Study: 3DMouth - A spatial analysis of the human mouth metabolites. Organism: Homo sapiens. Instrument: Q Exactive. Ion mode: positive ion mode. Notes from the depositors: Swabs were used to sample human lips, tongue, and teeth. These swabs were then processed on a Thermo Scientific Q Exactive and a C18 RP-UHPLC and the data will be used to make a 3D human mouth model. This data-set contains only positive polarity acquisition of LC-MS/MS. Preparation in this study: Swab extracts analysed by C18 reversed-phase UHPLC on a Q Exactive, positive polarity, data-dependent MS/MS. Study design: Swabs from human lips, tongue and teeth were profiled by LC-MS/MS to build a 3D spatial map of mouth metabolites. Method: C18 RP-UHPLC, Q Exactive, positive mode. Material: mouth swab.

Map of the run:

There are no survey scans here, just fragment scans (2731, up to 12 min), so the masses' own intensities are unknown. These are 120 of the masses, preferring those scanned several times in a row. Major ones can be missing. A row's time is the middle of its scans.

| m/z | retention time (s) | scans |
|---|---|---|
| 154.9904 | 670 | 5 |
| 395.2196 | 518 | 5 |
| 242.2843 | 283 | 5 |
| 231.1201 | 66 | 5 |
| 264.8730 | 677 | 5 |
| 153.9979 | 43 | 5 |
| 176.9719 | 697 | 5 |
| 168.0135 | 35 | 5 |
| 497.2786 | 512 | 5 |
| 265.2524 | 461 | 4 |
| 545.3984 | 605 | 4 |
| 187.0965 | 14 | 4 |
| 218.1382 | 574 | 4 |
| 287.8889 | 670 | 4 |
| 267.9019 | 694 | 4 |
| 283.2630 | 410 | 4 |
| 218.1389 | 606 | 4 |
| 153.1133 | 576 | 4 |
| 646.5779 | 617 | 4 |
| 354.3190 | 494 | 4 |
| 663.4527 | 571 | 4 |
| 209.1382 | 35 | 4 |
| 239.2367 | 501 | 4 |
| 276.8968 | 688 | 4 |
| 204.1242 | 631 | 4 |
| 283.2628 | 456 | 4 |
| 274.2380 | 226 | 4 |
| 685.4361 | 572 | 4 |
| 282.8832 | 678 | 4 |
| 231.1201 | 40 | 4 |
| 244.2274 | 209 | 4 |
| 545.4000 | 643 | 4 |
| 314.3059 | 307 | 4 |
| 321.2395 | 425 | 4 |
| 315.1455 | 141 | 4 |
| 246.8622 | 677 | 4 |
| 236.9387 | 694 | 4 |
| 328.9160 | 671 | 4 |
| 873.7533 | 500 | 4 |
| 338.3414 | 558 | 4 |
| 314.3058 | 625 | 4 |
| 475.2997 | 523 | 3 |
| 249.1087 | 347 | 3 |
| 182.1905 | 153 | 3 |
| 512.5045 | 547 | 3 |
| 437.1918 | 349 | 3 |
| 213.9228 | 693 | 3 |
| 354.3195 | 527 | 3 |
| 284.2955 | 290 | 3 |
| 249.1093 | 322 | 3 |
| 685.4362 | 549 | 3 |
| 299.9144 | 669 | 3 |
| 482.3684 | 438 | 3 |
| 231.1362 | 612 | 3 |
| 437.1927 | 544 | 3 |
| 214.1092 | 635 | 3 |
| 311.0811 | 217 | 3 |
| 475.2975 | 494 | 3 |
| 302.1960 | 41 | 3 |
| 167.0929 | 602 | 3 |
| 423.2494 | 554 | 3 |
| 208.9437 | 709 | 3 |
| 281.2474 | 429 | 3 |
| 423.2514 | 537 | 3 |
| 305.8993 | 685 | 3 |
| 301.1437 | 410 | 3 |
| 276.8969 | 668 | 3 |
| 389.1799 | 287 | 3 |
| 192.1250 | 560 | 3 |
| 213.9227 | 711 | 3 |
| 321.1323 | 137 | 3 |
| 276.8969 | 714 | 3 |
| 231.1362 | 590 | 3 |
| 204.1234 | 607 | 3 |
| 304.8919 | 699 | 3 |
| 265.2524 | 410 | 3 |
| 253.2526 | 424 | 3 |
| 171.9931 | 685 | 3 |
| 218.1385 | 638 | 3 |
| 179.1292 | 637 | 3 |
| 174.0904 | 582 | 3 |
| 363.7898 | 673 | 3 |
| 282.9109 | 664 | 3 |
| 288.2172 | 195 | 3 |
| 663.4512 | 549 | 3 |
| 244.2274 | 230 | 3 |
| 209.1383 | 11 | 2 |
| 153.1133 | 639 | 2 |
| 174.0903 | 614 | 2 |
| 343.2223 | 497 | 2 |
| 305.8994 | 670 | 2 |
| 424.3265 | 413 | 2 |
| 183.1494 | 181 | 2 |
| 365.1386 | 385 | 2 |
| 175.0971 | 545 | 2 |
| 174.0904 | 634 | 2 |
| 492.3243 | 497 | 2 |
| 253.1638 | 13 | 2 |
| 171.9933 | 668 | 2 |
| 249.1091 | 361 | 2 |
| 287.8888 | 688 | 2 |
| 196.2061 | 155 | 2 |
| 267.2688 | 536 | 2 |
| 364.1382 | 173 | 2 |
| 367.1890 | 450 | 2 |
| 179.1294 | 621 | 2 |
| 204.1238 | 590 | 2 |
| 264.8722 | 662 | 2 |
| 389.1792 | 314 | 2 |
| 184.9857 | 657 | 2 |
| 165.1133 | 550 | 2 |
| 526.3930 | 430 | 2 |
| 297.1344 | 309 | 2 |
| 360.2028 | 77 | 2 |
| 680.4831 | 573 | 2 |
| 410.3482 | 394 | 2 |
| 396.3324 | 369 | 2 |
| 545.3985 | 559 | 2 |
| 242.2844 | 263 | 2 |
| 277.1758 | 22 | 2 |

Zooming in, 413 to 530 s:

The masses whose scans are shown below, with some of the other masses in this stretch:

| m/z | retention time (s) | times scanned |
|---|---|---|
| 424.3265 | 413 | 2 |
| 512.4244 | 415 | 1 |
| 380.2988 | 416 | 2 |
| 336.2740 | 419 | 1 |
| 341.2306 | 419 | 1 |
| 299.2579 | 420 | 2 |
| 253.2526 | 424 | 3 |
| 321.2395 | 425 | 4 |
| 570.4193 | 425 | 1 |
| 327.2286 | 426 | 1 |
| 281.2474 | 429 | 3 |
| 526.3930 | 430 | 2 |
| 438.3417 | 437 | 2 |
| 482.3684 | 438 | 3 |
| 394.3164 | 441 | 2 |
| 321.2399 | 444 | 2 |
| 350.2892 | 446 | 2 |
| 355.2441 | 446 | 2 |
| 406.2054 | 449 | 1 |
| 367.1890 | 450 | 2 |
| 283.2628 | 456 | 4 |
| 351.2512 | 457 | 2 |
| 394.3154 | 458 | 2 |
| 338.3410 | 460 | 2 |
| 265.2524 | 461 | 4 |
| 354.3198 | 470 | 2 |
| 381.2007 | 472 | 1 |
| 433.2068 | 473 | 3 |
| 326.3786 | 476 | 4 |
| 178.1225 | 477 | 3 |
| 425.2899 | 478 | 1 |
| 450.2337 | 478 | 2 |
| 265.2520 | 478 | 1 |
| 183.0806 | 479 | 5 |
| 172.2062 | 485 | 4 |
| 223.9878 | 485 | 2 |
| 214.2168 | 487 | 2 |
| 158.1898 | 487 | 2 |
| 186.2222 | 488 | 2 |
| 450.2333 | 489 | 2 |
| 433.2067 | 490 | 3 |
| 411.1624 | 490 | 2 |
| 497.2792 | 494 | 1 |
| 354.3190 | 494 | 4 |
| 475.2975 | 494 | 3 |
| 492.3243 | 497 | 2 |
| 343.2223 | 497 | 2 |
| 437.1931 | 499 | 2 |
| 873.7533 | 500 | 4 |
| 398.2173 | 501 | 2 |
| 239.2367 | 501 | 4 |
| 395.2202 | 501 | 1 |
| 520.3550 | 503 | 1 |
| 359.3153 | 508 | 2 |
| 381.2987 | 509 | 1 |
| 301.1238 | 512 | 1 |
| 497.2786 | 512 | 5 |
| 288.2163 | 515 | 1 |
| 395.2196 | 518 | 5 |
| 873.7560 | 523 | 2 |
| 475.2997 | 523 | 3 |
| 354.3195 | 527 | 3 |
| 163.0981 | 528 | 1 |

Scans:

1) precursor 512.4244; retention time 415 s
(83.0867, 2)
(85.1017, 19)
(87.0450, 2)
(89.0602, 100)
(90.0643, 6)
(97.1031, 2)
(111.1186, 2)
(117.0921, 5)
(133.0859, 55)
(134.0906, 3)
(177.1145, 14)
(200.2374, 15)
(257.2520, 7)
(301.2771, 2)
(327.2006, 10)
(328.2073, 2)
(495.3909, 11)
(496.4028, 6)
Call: Low-mass fragments fit 89.0602 C4H9O2+, 85.1017 C6H13+. Often a marker: 89.0602 (polyethylene glycol unit); isomers are possible. No formula scored well. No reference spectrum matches.

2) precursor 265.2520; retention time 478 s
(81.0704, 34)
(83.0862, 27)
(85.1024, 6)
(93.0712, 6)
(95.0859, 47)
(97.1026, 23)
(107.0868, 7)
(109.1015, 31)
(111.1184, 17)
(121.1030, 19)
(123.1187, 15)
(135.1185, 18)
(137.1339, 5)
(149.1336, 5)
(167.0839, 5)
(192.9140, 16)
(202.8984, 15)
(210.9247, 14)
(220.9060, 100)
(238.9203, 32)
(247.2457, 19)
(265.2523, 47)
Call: Ion formula C18H33O+; adduct and structure open. Confidence 0.96. Class: Fatty Acyls. This scan alone may not settle the call.
Peak formulas, by exact mass: m/z 265.2523 C18H33O+ (precursor) | m/z 247.2457 C18H31+ loss of H2O | m/z 149.1336 C11H17+ loss of C7H16O | m/z 137.1339 C10H17+ loss of C8H16O | m/z 135.1185 C10H15+ loss of C8H18O | m/z 123.1187 C9H15+ loss of C9H18O | m/z 121.1030 C9H13+ loss of C9H20O | m/z 111.1184 C8H15+ loss of C10H18O | m/z 109.1015 C8H13+ loss of C10H20O | m/z 107.0868 C8H11+ loss of C10H22O | m/z 97.1026 C7H13+ loss of C11H20O | m/z 95.0859 C7H11+ loss of C11H22O | m/z 93.0712 C7H9+ loss of C11H24O | m/z 85.1024 C6H13+ loss of C12H20O | m/z 83.0862 C6H11+ loss of C12H22O | m/z 81.0704 C6H9+ loss of C12H24O

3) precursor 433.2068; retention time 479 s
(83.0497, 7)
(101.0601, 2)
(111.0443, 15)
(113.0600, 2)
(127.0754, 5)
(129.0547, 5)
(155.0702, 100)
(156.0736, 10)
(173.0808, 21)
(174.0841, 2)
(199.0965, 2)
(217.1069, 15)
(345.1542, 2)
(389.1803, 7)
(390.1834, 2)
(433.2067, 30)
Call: [M+H]+ of C20H32O10; best candidate, uncertain: 1,4,7,14,17,20-hexaoxacyclohexacosane-8,13,21,26-tetrone, O=C1CCCCC(=O)OCCOCCOC(=O)CCCCC(=O)OCCOCCO1. Confidence 0.67. Class: Carboxylic acids and derivatives.
Peak formulas, by exact mass: m/z 433.2067 C20H33O10+ (precursor) | m/z 389.1803 C18H29O9+ loss of C2H4O | m/z 217.1069 C10H17O5+ | m/z 173.0808 C8H13O4+ | m/z 155.0702 C8H11O3+ | m/z 129.0547 C6H9O3+ | m/z 127.0754 C7H11O2+ | m/z 111.0443 C6H7O2+ | m/z 83.0497 C5H7O+
Candidates for C20H32O10 [M+H]+, with the chance of each: 1,4,7,14,17,20-hexaoxacyclohexacosane-8,13,21,26-tetrone, O=C1CCCCC(=O)OCCOCCOC(=O)CCCCC(=O)OCCOCCO1, p=0.67 | something else, p=0.33

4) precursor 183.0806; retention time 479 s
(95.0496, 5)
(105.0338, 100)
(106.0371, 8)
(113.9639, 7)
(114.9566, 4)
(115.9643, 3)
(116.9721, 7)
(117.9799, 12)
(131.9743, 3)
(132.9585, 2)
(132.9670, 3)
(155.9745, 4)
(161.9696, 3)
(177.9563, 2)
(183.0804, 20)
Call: Likely Benzophenone, O=C(c1ccccc1)c1ccccc1 (C13H10O, [M+H]+). Confidence 0.78. Class: Benzene and substituted derivatives.
Peak formulas, by exact mass: m/z 183.0804 C13H11O+ (precursor) | m/z 105.0338 C7H5O+ benzoyl | m/z 95.0496 C6H7O+ loss of C7H4
Candidates for C13H10O [M+H]+, with the chance of each: Benzophenone, O=C(c1ccccc1)c1ccccc1, p=0.78 | something else, p=0.22

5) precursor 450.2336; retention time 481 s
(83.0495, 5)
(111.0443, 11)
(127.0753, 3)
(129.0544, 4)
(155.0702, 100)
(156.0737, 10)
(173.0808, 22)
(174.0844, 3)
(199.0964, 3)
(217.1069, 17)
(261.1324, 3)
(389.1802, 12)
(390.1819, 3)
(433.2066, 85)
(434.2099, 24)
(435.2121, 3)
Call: Likely 1,4,7,14,17,20-hexaoxacyclohexacosane-8,13,21,26-tetrone, O=C1CCCCC(=O)OCCOCCOC(=O)CCCCC(=O)OCCOCCO1 (C20H32O10, [M+NH4]+). Confidence 0.74. Class: Carboxylic acids and derivatives.
Peak formulas, by exact mass: m/z 433.2066 C20H33O10+ loss of NH3 | m/z 389.1802 C18H29O9+ loss of C2H7NO | m/z 217.1069 C10H17O5+ | m/z 173.0808 C8H13O4+ | m/z 155.0702 C8H11O3+ | m/z 111.0443 C6H7O2+ | m/z 83.0495 C5H7O+
Candidates for C20H32O10 [M+NH4]+, with the chance of each: 1,4,7,14,17,20-hexaoxacyclohexacosane-8,13,21,26-tetrone, O=C1CCCCC(=O)OCCOCCOC(=O)CCCCC(=O)OCCOCCO1, p=0.74 | something else, p=0.26

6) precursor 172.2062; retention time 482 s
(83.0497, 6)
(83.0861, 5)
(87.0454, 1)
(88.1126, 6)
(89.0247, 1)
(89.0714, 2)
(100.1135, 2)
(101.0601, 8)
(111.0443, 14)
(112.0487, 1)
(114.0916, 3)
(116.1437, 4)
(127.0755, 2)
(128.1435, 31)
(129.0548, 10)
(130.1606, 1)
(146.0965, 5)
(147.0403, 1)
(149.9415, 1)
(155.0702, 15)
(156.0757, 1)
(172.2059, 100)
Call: Tentative composition C11H26N+. This spectrum alone may not be enough to confirm it.

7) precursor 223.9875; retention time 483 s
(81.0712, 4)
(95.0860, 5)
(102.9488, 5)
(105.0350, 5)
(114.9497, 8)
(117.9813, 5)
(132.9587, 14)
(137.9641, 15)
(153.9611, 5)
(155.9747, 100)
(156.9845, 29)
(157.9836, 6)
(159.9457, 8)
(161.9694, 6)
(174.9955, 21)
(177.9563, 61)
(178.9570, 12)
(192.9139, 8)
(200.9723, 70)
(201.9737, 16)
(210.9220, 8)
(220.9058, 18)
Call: Likely inorganic or metal-containing ion. Confidence 0.80.

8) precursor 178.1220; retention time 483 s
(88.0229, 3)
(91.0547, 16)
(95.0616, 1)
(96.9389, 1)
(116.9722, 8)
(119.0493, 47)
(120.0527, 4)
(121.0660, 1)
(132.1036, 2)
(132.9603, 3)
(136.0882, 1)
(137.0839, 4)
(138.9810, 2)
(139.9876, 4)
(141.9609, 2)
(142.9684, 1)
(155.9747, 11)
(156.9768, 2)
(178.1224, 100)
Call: Ion formula C11H16NO+; adduct and structure open. This scan alone may not settle the call. Confidence 0.97.
Peak formulas, by exact mass: m/z 178.1224 C11H16NO+ (precursor) | m/z 119.0493 C8H7O+ loss of C3H9N | m/z 91.0547 C7H7+ loss of C4H9NO

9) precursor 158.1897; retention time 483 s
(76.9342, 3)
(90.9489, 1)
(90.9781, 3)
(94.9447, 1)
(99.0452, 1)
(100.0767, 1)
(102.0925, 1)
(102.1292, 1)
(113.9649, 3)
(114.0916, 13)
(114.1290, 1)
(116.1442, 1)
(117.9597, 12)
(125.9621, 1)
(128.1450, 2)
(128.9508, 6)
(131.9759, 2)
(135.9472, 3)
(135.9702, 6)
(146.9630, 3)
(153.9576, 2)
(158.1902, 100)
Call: Likely inorganic or metal-containing ion. This scan alone may not settle the call. Confidence 0.78.

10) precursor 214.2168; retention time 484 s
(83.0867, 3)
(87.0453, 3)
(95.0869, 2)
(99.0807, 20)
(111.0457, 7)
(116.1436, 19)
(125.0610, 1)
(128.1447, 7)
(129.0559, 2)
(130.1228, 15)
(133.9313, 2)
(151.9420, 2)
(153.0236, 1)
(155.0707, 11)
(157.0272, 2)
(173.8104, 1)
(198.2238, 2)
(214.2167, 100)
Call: C13H28NO+; most likely C13H27NO as [M+H]+. No structure assigned. This scan alone may not settle the call. Confidence 0.91.
Peak formulas, by exact mass: m/z 214.2167 C13H28NO+ (precursor) | m/z 130.1228 C7H16NO+ loss of C6H12 | m/z 128.1447 C8H18N+ loss of C5H10O | m/z 116.1436 C7H18N+ loss of C6H10O | m/z 99.0807 C6H11O+ loss of C7H17N | m/z 95.0869 C7H11+ | m/z 83.0867 C6H11+ loss of C7H17NO

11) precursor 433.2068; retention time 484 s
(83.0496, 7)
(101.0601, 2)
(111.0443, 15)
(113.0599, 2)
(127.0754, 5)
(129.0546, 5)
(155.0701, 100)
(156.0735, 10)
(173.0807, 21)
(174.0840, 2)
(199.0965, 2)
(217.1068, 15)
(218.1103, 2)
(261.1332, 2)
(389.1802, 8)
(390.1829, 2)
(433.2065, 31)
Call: [M+H]+ of C20H32O10; best candidate, uncertain: 1,4,7,14,17,20-hexaoxacyclohexacosane-8,13,21,26-tetrone, O=C1CCCCC(=O)OCCOCCOC(=O)CCCCC(=O)OCCOCCO1. Confidence 0.67. Class: Carboxylic acids and derivatives.
Peak formulas, by exact mass: m/z 433.2065 C20H33O10+ (precursor) | m/z 389.1802 C18H29O9+ loss of C2H4O | m/z 217.1068 C10H17O5+ | m/z 173.0807 C8H13O4+ | m/z 155.0701 C8H11O3+ | m/z 129.0546 C6H9O3+ | m/z 127.0754 C7H11O2+ | m/z 111.0443 C6H7O2+ | m/z 83.0496 C5H7O+
Candidates for C20H32O10 [M+H]+, with the chance of each: 1,4,7,14,17,20-hexaoxacyclohexacosane-8,13,21,26-tetrone, O=C1CCCCC(=O)OCCOCCOC(=O)CCCCC(=O)OCCOCCO1, p=0.67 | something else, p=0.33

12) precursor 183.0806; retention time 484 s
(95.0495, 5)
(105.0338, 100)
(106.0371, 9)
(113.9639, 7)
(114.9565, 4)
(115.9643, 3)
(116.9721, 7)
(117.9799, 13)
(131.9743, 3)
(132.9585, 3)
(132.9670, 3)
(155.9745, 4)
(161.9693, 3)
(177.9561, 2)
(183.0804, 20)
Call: Likely Benzophenone, O=C(c1ccccc1)c1ccccc1 (C13H10O, [M+H]+). Confidence 0.78. Class: Benzene and substituted derivatives.
Peak formulas, by exact mass: m/z 183.0804 C13H11O+ (precursor) | m/z 105.0338 C7H5O+ benzoyl | m/z 95.0495 C6H7O+ loss of C7H4
Candidates for C13H10O [M+H]+, with the chance of each: Benzophenone, O=C(c1ccccc1)c1ccccc1, p=0.78 | something else, p=0.22

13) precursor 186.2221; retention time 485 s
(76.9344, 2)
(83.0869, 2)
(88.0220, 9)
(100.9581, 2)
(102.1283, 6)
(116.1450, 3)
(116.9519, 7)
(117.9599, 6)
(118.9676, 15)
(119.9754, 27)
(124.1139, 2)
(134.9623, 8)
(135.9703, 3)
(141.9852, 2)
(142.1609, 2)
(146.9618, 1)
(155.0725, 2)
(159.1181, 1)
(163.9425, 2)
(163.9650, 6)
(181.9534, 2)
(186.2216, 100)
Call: Tentative composition C12H28N+. This scan alone may not settle the call.

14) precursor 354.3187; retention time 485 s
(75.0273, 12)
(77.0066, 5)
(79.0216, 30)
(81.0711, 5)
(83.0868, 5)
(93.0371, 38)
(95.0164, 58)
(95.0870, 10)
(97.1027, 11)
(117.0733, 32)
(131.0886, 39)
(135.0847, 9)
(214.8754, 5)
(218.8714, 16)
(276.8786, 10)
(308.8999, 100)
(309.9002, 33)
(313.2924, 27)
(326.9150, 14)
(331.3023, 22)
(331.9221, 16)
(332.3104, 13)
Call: Low-mass fragments fit 97.1027 C7H13+, 95.0870 C7H11+, 81.0711 C6H9+. No formula scored well. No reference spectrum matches.

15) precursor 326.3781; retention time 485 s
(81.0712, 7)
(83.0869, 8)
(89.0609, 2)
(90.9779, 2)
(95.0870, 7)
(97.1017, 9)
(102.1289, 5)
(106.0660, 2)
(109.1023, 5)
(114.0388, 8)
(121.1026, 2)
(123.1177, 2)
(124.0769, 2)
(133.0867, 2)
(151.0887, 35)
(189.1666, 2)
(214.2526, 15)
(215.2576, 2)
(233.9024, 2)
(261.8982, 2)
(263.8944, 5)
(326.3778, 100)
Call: Tentative composition C22H48N+. This spectrum alone may not be enough to confirm it.

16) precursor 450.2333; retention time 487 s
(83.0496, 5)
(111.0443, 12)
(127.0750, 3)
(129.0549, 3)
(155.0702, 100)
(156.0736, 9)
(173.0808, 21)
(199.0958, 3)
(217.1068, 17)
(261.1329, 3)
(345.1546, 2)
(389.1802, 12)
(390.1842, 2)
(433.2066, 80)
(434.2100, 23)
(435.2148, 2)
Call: Likely 1,4,7,14,17,20-hexaoxacyclohexacosane-8,13,21,26-tetrone, O=C1CCCCC(=O)OCCOCCOC(=O)CCCCC(=O)OCCOCCO1 (C20H32O10, [M+NH4]+). Confidence 0.74. Class: Carboxylic acids and derivatives.
Peak formulas, by exact mass: m/z 433.2066 C20H33O10+ loss of NH3 | m/z 389.1802 C18H29O9+ loss of C2H7NO | m/z 217.1068 C10H17O5+ | m/z 173.0808 C8H13O4+ | m/z 155.0702 C8H11O3+ | m/z 111.0443 C6H7O2+ | m/z 83.0496 C5H7O+
Candidates for C20H32O10 [M+NH4]+, with the chance of each: 1,4,7,14,17,20-hexaoxacyclohexacosane-8,13,21,26-tetrone, O=C1CCCCC(=O)OCCOCCOC(=O)CCCCC(=O)OCCOCCO1, p=0.74 | something else, p=0.26

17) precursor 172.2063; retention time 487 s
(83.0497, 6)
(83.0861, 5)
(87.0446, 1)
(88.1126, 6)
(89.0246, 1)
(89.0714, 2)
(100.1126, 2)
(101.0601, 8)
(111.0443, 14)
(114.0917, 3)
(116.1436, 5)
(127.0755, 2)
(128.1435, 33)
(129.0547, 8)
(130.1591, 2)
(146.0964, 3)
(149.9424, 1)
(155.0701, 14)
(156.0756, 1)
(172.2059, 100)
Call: Tentative composition C11H26N+. This spectrum alone may not be enough to confirm it.

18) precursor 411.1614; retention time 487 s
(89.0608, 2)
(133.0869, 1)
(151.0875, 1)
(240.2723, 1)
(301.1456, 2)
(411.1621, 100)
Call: C18H28NaO9+; most likely C18H28O9 as [M+Na]+. No structure assigned. This ion alone may not settle the call. Confidence 0.76.
Peak formulas, by exact mass: m/z 411.1621 C18H28NaO9+ (precursor) | m/z 301.1456 C16H22NaO4+ loss of C2H6O5 | m/z 133.0869 C6H13O3+ | m/z 89.0608 C4H9O2+

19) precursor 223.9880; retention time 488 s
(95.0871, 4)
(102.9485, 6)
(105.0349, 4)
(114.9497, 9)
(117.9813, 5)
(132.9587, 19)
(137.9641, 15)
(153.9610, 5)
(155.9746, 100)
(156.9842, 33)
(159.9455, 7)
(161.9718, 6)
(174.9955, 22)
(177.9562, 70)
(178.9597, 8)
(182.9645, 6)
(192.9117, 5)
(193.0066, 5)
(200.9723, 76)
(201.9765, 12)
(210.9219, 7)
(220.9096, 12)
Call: Likely inorganic or metal-containing ion. Confidence 0.80.

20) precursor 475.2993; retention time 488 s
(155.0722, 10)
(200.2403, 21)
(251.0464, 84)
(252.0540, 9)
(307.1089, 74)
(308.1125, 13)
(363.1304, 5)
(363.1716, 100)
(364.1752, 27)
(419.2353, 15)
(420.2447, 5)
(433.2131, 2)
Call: C28H44O4P+; most likely C28H43O4P as [M+H]+. No structure assigned. Confidence 0.89. Class: Organic phosphoric acids and derivatives.
Peak formulas, by exact mass: m/z 419.2353 C24H36O4P+ loss of C4H8 | m/z 363.1716 C20H28O4P+ loss of C8H16 | m/z 307.1089 C16H20O4P+ loss of C12H24 | m/z 251.0464 C12H12O4P+

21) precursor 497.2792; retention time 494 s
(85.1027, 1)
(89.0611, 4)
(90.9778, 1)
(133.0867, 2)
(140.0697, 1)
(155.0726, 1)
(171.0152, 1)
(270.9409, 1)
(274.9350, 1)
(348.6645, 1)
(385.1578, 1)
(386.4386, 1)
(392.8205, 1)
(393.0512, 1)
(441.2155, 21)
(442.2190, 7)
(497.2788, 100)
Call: Comes out with scan 20, and together they fit one molecule, C28H43O4P, as [M+H]+ there and [M+Na]+ here. [M+Na]+ of C28H43O4P; best candidate, uncertain: bis(2,4-ditert-butylphenyl) hydrogen phosphate, CC(C)(C)c1ccc(OP(=O)(O)Oc2ccc(C(C)(C)C)cc2C(C)(C)C)c(C(C)(C)C)c1. Confidence 0.54. Class: Organic phosphoric acids and derivatives. This ion alone may not settle the call.
Peak formulas, by exact mass: m/z 497.2788 C28H43NaO4P+ (precursor) | m/z 441.2155 C24H35NaO4P+ loss of C4H8 | m/z 385.1578 C20H27NaO4P+ loss of C8H16

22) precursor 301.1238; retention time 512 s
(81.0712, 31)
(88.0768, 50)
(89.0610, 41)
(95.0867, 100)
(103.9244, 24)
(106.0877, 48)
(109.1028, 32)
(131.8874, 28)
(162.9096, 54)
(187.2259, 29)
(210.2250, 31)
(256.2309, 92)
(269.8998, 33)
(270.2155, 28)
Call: Low-mass fragments fit 109.1028 C8H13+, 106.0877 C4H12NO2+, 95.0867 C7H11+, 89.0610 C4H9O2+, 88.0768 C4H10NO+, 81.0712 C6H9+. Often a marker: 89.0610 (polyethylene glycol unit); isomers are possible. No formula scored well. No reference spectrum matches.

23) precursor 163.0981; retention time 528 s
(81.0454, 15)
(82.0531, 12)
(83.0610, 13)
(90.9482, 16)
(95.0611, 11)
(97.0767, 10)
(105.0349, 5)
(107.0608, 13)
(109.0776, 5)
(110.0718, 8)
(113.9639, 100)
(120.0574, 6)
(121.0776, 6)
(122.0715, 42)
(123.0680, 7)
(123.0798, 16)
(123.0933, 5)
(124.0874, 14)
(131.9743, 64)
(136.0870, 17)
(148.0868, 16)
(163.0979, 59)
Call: Ion formula C8H11N4+; adduct and structure open.

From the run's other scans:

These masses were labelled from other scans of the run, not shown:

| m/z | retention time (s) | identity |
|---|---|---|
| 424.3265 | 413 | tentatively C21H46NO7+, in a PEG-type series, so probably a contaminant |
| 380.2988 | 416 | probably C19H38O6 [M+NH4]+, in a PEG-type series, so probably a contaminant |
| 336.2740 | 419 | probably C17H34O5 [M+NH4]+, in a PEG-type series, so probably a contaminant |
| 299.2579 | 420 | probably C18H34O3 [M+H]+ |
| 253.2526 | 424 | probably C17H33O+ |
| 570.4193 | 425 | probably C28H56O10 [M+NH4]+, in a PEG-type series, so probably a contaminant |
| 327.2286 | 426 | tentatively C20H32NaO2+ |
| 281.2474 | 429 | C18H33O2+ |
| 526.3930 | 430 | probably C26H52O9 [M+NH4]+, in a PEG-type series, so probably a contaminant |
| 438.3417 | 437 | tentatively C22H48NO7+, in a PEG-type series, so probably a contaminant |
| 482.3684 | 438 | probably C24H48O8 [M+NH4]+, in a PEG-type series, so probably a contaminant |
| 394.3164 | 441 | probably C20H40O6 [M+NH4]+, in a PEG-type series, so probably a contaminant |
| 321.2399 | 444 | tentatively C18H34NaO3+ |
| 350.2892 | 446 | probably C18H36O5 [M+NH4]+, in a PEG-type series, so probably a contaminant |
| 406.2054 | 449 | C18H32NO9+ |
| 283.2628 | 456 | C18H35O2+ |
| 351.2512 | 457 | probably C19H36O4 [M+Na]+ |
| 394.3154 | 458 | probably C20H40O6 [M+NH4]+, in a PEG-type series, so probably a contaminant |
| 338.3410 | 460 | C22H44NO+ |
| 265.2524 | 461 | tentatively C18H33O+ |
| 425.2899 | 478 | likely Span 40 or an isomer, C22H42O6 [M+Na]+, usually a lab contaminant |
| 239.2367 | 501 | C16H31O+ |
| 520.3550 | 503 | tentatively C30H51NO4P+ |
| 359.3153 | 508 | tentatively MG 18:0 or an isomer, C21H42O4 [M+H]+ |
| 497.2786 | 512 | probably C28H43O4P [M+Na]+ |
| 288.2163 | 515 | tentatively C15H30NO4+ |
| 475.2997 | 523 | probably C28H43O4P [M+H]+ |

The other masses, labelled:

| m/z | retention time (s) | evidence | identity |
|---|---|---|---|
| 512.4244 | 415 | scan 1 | no label |
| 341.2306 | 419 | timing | probably [M+Na]+ of the molecule that gives 336.2740 (C17H34O5), in a PEG-type series, so probably a contaminant |
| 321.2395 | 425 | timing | probably [M+Na]+ of the molecule that gives 299.2579 (C18H34O3) |
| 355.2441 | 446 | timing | probably [M+Na]+ of the molecule that gives 350.2892 (C18H36O5), in a PEG-type series, so probably a contaminant |
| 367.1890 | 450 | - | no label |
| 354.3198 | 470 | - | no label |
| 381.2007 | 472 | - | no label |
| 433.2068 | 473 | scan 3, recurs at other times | tentatively 1,4,7,14,17,20-hexaoxacyclohexacosane-8,13,21,26-tetrone, C20H32O10 [M+H]+, usually a lab contaminant (perhaps background, or a peak's tail) |
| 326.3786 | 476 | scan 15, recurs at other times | tentatively C22H48N+ (perhaps background, or a peak's tail) |
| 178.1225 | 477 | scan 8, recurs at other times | probably C11H16NO+ (perhaps background, or a peak's tail) |
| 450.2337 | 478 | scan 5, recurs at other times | likely 1,4,7,14,17,20-hexaoxacyclohexacosane-8,13,21,26-tetrone, C20H32O10 [M+NH4]+, usually a lab contaminant (perhaps background, or a peak's tail) |
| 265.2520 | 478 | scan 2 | probably C18H33O+ |
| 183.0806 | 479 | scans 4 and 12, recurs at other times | likely Benzophenone, C13H10O [M+H]+, usually a lab contaminant (perhaps background, or a peak's tail) |
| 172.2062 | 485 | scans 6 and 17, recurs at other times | tentatively C11H26N+ (perhaps background, or a peak's tail) |
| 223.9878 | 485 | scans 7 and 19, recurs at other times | probably an inorganic or metal-containing ion (perhaps background, or a peak's tail) |
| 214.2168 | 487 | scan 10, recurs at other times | probably C13H27NO [M+H]+ (perhaps background, or a peak's tail) |
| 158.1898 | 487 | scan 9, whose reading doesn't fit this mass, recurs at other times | no label (perhaps background, or a peak's tail) |
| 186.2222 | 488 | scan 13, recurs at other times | tentatively C12H28N+ (perhaps background, or a peak's tail) |
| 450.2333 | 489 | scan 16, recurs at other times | likely 1,4,7,14,17,20-hexaoxacyclohexacosane-8,13,21,26-tetrone, C20H32O10 [M+NH4]+, usually a lab contaminant (perhaps background, or a peak's tail) |
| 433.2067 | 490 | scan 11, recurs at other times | tentatively 1,4,7,14,17,20-hexaoxacyclohexacosane-8,13,21,26-tetrone, C20H32O10 [M+H]+, usually a lab contaminant (perhaps background, or a peak's tail) |
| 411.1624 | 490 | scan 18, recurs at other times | probably C18H28O9 [M+Na]+ (perhaps background, or a peak's tail) |
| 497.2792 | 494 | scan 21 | tentatively bis(2,4-ditert-butylphenyl) hydrogen phosphate, C28H43O4P [M+Na]+, usually a lab contaminant |
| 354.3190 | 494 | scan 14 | no label |
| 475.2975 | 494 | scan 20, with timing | probably [M+H]+ of the molecule that gives 497.2792 (C28H43O4P), usually a lab contaminant |
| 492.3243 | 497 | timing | probably [M+NH4]+ of the molecule that gives 497.2792 (C28H43O4P), usually a lab contaminant |
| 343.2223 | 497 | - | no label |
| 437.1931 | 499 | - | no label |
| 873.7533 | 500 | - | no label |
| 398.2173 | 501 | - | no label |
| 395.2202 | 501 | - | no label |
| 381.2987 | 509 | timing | probably [M+Na]+ of the molecule that gives 359.3153 (tentatively MG 18:0 or an isomer) |
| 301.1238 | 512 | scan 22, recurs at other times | no label (perhaps background, or a peak's tail) |
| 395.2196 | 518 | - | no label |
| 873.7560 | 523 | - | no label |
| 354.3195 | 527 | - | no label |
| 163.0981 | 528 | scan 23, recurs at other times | probably C8H11N4+ (perhaps background, or a peak's tail) |

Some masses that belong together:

- At 419 s, 2 masses probably come from one molecule, C17H34O5, in a PEG-type series, so probably a contaminant: 336.2740 [M+NH4]+ and 341.2306 [M+Na]+.
- At 420 s, 2 masses probably come from one molecule, C18H34O3: 299.2579 [M+H]+ and 321.2395 [M+Na]+.
- At 446 s, 2 masses probably come from one molecule, C18H36O5, in a PEG-type series, so probably a contaminant: 350.2892 [M+NH4]+ and 355.2441 [M+Na]+.
- At 494 s, 3 masses probably come from one molecule, tentatively bis(2,4-ditert-butylphenyl) hydrogen phosphate (C28H43O4P), usually a lab contaminant: 497.2792 [M+Na]+, 475.2975 [M+H]+ and 492.3243 [M+NH4]+.
- At 508 s, 2 masses probably come from one molecule, tentatively MG 18:0 or an isomer (C21H42O4): 359.3153 [M+H]+ and 381.2987 [M+Na]+.